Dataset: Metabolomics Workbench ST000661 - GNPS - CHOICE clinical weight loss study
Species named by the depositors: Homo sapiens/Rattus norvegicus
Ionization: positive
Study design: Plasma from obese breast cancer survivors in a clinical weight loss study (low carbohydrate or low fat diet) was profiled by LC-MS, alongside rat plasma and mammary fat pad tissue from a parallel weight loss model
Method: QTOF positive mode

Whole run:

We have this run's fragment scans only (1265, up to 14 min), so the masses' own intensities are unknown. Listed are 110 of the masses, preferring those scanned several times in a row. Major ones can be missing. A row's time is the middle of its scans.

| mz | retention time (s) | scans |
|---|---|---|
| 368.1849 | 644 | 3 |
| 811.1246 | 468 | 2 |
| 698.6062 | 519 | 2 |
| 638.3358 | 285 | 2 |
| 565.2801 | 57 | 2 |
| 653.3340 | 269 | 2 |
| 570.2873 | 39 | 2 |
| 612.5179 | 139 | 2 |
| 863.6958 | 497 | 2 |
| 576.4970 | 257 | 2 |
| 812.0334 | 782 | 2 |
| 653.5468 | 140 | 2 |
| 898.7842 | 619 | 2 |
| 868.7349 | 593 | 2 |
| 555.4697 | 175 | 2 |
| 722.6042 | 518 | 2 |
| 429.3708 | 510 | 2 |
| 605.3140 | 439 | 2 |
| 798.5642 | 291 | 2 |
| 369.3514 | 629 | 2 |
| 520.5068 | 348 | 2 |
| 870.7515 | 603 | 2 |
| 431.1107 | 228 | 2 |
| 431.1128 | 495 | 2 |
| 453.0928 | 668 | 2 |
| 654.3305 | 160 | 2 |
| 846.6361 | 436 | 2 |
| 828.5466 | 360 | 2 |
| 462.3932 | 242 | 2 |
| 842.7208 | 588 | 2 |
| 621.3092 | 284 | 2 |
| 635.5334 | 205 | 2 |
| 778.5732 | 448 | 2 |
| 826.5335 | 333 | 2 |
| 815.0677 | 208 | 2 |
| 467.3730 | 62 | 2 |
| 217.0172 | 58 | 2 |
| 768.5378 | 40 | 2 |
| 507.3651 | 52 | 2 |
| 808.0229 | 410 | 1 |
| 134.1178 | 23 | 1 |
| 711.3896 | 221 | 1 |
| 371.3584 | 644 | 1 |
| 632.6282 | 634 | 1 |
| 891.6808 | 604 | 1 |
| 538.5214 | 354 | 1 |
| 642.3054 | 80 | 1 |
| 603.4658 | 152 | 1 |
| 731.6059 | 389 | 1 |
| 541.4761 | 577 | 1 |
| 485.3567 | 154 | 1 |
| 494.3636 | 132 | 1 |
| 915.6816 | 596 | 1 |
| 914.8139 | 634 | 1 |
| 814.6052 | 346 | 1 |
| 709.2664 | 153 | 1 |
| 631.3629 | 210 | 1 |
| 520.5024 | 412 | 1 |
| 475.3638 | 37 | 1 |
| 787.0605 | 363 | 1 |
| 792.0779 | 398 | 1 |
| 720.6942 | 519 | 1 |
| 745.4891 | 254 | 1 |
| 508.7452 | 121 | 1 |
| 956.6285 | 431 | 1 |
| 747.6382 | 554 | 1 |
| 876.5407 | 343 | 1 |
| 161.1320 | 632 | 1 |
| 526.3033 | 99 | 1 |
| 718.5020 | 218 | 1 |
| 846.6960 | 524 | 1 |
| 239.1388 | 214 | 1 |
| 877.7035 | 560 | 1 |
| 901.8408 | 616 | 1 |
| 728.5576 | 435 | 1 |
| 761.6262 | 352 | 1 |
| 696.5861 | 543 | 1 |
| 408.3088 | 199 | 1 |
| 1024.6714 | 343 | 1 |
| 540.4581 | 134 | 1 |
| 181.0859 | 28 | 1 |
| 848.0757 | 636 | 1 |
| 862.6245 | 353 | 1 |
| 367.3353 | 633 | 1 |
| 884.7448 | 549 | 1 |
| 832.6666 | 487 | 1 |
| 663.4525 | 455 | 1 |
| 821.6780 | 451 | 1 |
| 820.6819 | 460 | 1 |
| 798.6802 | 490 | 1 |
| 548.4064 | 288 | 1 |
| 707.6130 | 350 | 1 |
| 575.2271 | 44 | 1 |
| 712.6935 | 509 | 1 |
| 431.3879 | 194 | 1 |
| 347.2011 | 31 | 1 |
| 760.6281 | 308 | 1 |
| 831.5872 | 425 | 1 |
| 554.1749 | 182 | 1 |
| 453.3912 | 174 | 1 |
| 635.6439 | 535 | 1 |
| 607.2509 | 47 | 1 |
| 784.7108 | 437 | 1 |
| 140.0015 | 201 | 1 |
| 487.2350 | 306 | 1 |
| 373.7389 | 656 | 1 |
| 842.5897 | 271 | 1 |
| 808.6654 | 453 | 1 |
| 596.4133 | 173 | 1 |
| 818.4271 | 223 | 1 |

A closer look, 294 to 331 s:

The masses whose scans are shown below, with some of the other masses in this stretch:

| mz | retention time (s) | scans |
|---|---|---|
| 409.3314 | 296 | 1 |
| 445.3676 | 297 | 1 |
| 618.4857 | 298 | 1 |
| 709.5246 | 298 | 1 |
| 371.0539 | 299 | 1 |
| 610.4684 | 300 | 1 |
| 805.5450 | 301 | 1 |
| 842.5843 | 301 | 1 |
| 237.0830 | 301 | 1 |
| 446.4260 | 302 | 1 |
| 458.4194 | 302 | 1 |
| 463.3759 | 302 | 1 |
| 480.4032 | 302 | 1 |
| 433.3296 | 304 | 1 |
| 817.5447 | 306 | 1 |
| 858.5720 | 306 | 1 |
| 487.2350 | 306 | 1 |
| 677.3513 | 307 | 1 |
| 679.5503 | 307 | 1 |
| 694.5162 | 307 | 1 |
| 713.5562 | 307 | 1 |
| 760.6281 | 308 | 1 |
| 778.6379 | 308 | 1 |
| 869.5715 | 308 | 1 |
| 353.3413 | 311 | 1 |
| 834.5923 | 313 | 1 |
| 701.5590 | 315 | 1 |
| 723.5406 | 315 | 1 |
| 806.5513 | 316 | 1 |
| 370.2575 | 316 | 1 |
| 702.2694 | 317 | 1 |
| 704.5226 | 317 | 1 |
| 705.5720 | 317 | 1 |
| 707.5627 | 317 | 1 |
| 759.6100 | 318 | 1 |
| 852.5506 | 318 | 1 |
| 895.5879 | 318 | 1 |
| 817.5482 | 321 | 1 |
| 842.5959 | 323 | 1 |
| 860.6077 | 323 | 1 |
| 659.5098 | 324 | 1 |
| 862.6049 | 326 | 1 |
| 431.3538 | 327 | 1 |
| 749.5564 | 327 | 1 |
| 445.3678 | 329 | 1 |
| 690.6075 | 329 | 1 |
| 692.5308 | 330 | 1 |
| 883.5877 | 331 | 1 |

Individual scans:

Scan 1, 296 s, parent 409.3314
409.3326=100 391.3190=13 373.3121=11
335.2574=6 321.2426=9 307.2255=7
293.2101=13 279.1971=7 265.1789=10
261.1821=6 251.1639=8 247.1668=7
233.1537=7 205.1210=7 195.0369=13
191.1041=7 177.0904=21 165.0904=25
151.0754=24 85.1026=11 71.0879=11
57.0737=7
Tentative composition C25H45O4+. A better scan would help confirm this.
Assigned peaks: 409.3326 = C25H45O4+ (precursor); 391.3190 = C25H43O3+ loss of H2O; 373.3121 = C25H41O2+ loss of 2 H2O; 335.2574 = C21H35O3+ loss of C4H10O; 321.2426 = C20H33O3+ loss of C5H12O; 307.2255 = C19H31O3+; 293.2101 = C18H29O3+; 279.1971 = C17H27O3+; 265.1789 = C16H25O3+; 251.1639 = C15H23O3+; 205.1210 = C13H17O2+; 177.0904 = C11H13O2+; 165.0904 = C10H13O2+; 151.0754 = C9H11O2+

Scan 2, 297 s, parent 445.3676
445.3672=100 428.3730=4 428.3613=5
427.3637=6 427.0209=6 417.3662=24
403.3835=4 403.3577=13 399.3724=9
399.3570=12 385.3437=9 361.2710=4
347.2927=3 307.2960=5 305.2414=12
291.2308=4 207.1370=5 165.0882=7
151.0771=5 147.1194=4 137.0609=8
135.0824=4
Tentative composition C29H49O3+.

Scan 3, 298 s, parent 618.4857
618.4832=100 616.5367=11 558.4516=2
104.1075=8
Tentative composition C34H69NO6P+.

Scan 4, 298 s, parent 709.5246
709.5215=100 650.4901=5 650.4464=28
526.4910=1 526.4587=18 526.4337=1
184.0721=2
Tentative composition C38H75N2NaO6P+.

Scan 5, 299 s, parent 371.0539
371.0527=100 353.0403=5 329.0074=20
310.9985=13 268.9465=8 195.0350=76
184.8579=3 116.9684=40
Likely metal adduct ion.

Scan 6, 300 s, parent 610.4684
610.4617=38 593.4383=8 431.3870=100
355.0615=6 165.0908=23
Tentatively Cc1c(C)c2c(c(C)c1OC1OC(CO)C(O)C(O)C1O)CCC(C)(CCCC(C)CCCC(C)CCCC(C)C)O2 or a related isomer (C35H60O7, [M+NH4]+).
Assigned peaks: 610.4617 = C35H64NO7+ (precursor); 593.4383 = C35H61O7+ loss of NH3; 431.3870 = C29H51O2+; 165.0908 = C10H13O2+

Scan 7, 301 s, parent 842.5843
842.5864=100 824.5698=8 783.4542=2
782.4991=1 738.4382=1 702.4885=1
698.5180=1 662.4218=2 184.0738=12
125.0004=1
Tentative composition C46H85NO10P+. A better scan would help confirm this.
Assigned peaks: 842.5864 = C46H85NO10P+ (precursor); 702.4885 = C38H71O9P+•; 184.0738 = C5H15NO4P+; 125.0004 = C2H6O4P+

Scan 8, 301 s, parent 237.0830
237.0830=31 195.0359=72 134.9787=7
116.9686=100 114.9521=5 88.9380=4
Likely inorganic or metal-containing ion.

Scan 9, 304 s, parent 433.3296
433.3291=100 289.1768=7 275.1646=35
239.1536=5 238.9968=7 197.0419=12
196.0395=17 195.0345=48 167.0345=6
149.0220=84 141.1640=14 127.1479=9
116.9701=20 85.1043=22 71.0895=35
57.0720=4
Composition C27H45O4+; not identified further. A better scan would help confirm this.

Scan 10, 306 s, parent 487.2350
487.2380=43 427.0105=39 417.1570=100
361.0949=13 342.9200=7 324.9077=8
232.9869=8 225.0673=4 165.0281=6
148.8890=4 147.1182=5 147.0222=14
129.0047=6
Likely formula C24H40O6P2 ([M+H]+, ion C24H41O6P2+). A better scan would help confirm this.
Candidates for C24H40O6P2 [M+H]+, with the chance of each: CC(C)(C)COP1OCC2(CO1)COP(Oc1ccc(C(C)(C)C)cc1C(C)(C)C)OC2 (in silico) 15%; not listed 85%
Assigned peaks: 487.2380 = C24H41O6P2+ (precursor); 417.1570 = C19H31O6P2+ loss of C5H10; 361.0949 = C15H23O6P2+; 225.0673 = C11H14O3P+

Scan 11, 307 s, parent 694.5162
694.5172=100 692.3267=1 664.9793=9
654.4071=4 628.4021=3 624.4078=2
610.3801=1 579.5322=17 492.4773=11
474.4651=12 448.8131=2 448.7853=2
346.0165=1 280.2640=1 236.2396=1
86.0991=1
Formula candidates: C40H73NO6P+ 0.26.

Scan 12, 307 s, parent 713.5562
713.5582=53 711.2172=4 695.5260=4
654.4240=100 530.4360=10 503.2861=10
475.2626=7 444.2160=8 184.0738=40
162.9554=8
Tentative composition C40H78N2O6P+. A better scan would help confirm this.

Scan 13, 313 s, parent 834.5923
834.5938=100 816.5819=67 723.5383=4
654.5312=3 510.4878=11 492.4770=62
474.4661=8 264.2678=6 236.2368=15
Tentatively the lipid Hex2Cer 32:1;O2 (C44H83NO13, [M+H]+).
Assigned peaks: 834.5938 = C44H84NO13+ (precursor); 816.5819 = C44H82NO12+ loss of H2O; 723.5383 = C42H75O9+; 654.5312 = C38H72NO7+; 510.4878 = C32H64NO3+; 492.4770 = C32H62NO2+; 474.4661 = C32H60NO+; 264.2678 = C18H34N+; 236.2368 = C16H30N+

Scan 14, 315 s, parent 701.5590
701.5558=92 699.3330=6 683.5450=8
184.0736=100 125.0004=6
[M+H]+ of SM 34:2;O2, C39H77N2O6P (rule-based lipid annotation).
Assigned peaks: 701.5558 = C39H78N2O6P+ (precursor); 683.5450 = C39H76N2O5P+ loss of H2O; 184.0736 = C5H15NO4P+; 125.0004 = C2H6O4P+

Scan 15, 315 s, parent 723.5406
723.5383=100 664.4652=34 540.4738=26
Comes out with scan 14, and together they fit one molecule, C39H77N2O6P, as [M+H]+ there and [M+Na]+ here. Tentatively the lipid SM 34:2;O2 (C39H77N2O6P, [M+Na]+).
Assigned peaks: 723.5383 = C39H77N2NaO6P+ (precursor); 664.4652 = C36H68NNaO6P+ loss of C3H9N

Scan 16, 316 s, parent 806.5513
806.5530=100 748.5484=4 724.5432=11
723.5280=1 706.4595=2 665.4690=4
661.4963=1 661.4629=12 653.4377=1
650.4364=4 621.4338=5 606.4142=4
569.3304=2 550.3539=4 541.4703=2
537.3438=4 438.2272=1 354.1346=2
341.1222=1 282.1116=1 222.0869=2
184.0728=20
Tentative composition C42H81NO11P+.
Assigned peaks: 806.5530 = C42H81NO11P+ (precursor); 748.5484 = C40H79NO9P+ loss of C2H2O2; 661.4963 = C40H70O5P+; 653.4377 = C33H66O10P+; 650.4364 = C33H65NO9P+; 606.4142 = C31H61NO8P+; 550.3539 = C27H53NO8P+; 354.1346 = C20H20NO5+; 341.1222 = C16H21O8+; 184.0728 = C5H15NO4P+

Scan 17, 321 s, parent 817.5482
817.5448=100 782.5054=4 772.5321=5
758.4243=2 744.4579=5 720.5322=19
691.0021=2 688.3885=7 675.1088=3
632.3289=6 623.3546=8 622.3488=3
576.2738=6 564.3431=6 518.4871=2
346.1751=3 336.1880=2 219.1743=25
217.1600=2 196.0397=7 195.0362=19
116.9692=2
Tentative composition C48H73N4O7+. A better scan would help confirm this.
Assigned peaks: 817.5448 = C48H73N4O7+ (precursor); 782.5054 = C48H68N3O6+ loss of H2O + NH3; 772.5321 = C47H70N3O6+ loss of CH3NO; 744.4579 = C44H62N3O7+ loss of C4H11N; 720.5322 = C44H70N3O5+ loss of C4H3NO2; 623.3546 = C35H49N3O7+•; 622.3488 = C35H48N3O7+; 576.2738 = C32H38N3O7+; 564.3431 = C33H46N3O5+; 346.1751 = C18H24N3O4+; 219.1743 = C15H23O+; 217.1600 = C15H21O+

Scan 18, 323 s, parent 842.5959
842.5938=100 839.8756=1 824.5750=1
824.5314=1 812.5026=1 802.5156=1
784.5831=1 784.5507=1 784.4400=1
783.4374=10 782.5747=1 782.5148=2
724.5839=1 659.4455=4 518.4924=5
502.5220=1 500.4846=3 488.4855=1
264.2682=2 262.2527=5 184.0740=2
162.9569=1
Tentative composition C46H84NO12+. Another ion of the same compound would help confirm this.
Assigned peaks: 842.5938 = C46H84NO12+ (precursor); 782.5747 = C44H80NO10+ loss of C2H4O2; 782.5148 = C43H74O12+•; 724.5839 = C43H80O8+•; 518.4924 = C34H64NO2+; 500.4846 = C34H62NO+; 488.4855 = C33H62NO+; 264.2682 = C18H34N+; 262.2527 = C18H32N+

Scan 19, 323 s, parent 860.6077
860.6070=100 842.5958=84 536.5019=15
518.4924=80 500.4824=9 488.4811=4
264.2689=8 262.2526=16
Tentatively the lipid Hex2Cer 34:2;O2 (C46H85NO13, [M+H]+).
Assigned peaks: 860.6070 = C46H86NO13+ (precursor); 842.5958 = C46H84NO12+ loss of H2O; 536.5019 = C34H66NO3+; 518.4924 = C34H64NO2+; 500.4824 = C34H62NO+; 488.4811 = C33H62NO+; 264.2689 = C18H34N+; 262.2526 = C18H32N+

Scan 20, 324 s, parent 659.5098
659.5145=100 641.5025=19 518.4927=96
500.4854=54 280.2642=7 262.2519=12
Tentatively the lipid PE-Cer 34:2;O2 (C36H71N2O6P, [M+H]+).
Assigned peaks: 659.5145 = C36H72N2O6P+ (precursor); 641.5025 = C36H70N2O5P+ loss of H2O; 518.4927 = C34H64NO2+; 500.4854 = C34H62NO+; 280.2642 = C18H34NO+; 262.2519 = C18H32N+

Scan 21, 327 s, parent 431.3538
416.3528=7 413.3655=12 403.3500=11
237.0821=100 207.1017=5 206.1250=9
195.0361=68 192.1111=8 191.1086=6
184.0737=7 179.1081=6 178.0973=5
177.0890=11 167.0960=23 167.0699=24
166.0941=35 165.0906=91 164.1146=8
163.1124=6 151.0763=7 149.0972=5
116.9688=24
Tentative composition C28H47O3+. A better scan would help confirm this.

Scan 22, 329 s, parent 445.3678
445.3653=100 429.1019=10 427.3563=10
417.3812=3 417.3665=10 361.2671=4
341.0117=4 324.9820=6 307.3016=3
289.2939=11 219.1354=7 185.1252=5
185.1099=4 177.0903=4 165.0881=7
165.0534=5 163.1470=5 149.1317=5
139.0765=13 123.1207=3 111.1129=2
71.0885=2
Tentative composition C29H49O3+.

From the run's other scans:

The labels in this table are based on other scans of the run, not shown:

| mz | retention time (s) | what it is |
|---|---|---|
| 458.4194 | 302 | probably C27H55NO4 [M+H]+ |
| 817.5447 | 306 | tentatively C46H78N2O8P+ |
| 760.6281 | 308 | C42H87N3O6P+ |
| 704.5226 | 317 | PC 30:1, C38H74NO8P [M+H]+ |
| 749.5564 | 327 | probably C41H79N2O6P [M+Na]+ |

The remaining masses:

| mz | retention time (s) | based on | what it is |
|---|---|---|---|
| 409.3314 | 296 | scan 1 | tentatively C25H45O4+ |
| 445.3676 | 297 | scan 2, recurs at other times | tentatively C29H49O3+ (perhaps background, or a peak's tail) |
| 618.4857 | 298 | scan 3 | tentatively C34H69NO6P+ |
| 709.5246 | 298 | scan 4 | tentatively C38H75N2NaO6P+ |
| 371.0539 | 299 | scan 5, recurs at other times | probably a metal adduct ion (perhaps background, or a peak's tail) |
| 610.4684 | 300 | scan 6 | tentatively Cc1c(C)c2c(c(C)c1OC1OC(CO)C(O)C(O)C1O)CCC(C)(CCCC(C)CCCC(C)CCCC(C)C)O2 or an isomer, C35H60O7 [M+NH4]+ |
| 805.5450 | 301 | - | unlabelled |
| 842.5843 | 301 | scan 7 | tentatively C46H85NO10P+ |
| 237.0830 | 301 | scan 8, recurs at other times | probably an inorganic or metal-containing ion (perhaps background, or a peak's tail) |
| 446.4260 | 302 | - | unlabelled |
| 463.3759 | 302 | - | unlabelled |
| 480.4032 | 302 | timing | probably [M+Na]+ of the molecule that gives 458.4194 (C27H55NO4) |
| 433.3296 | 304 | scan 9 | probably C27H45O4+ |
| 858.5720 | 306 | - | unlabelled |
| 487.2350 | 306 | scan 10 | probably C24H40O6P2 [M+H]+ |
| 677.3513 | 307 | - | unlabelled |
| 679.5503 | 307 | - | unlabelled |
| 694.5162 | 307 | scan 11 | unlabelled |
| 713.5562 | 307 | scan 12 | tentatively C40H78N2O6P+ |
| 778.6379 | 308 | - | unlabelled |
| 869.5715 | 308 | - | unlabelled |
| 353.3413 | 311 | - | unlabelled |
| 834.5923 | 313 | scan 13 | tentatively Hex2Cer 32:1;O2, C44H83NO13 [M+H]+ |
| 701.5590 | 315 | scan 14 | SM 34:2;O2, C39H77N2O6P [M+H]+ |
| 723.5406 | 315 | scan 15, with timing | probably [M+Na]+ of the molecule that gives 701.5590 (SM 34:2;O2) |
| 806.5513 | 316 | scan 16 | tentatively C42H81NO11P+ |
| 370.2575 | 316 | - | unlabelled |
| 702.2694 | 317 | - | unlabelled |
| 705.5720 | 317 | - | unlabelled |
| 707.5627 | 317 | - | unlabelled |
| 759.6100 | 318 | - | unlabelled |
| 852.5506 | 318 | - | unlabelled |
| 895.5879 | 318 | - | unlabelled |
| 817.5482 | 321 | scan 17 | tentatively C48H73N4O7+ |
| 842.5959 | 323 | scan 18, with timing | probably [M+H-H2O]+ of the molecule that gives 860.6077 (tentatively Hex2Cer 34:2;O2) |
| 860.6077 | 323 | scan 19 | tentatively Hex2Cer 34:2;O2, C46H85NO13 [M+H]+ |
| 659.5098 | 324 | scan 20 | tentatively PE-Cer 34:2;O2, C36H71N2O6P [M+H]+ |
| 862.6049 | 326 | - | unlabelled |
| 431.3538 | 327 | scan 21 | tentatively C28H47O3+ |
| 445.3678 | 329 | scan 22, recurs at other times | tentatively C29H49O3+ (perhaps background, or a peak's tail) |
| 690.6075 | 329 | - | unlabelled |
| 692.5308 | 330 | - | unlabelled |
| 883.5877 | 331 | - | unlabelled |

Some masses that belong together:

- At 302 s, 2 masses probably come from one molecule, C27H55NO4: 458.4194 [M+H]+ and 480.4032 [M+Na]+.
- At 315 s, 2 masses probably come from one molecule, SM 34:2;O2 (C39H77N2O6P): 701.5590 [M+H]+ and 723.5406 [M+Na]+.
- At 323 s, 2 masses probably come from one molecule, tentatively Hex2Cer 34:2;O2 (C46H85NO13): 860.6077 [M+H]+ and 842.5959 [M+H-H2O]+.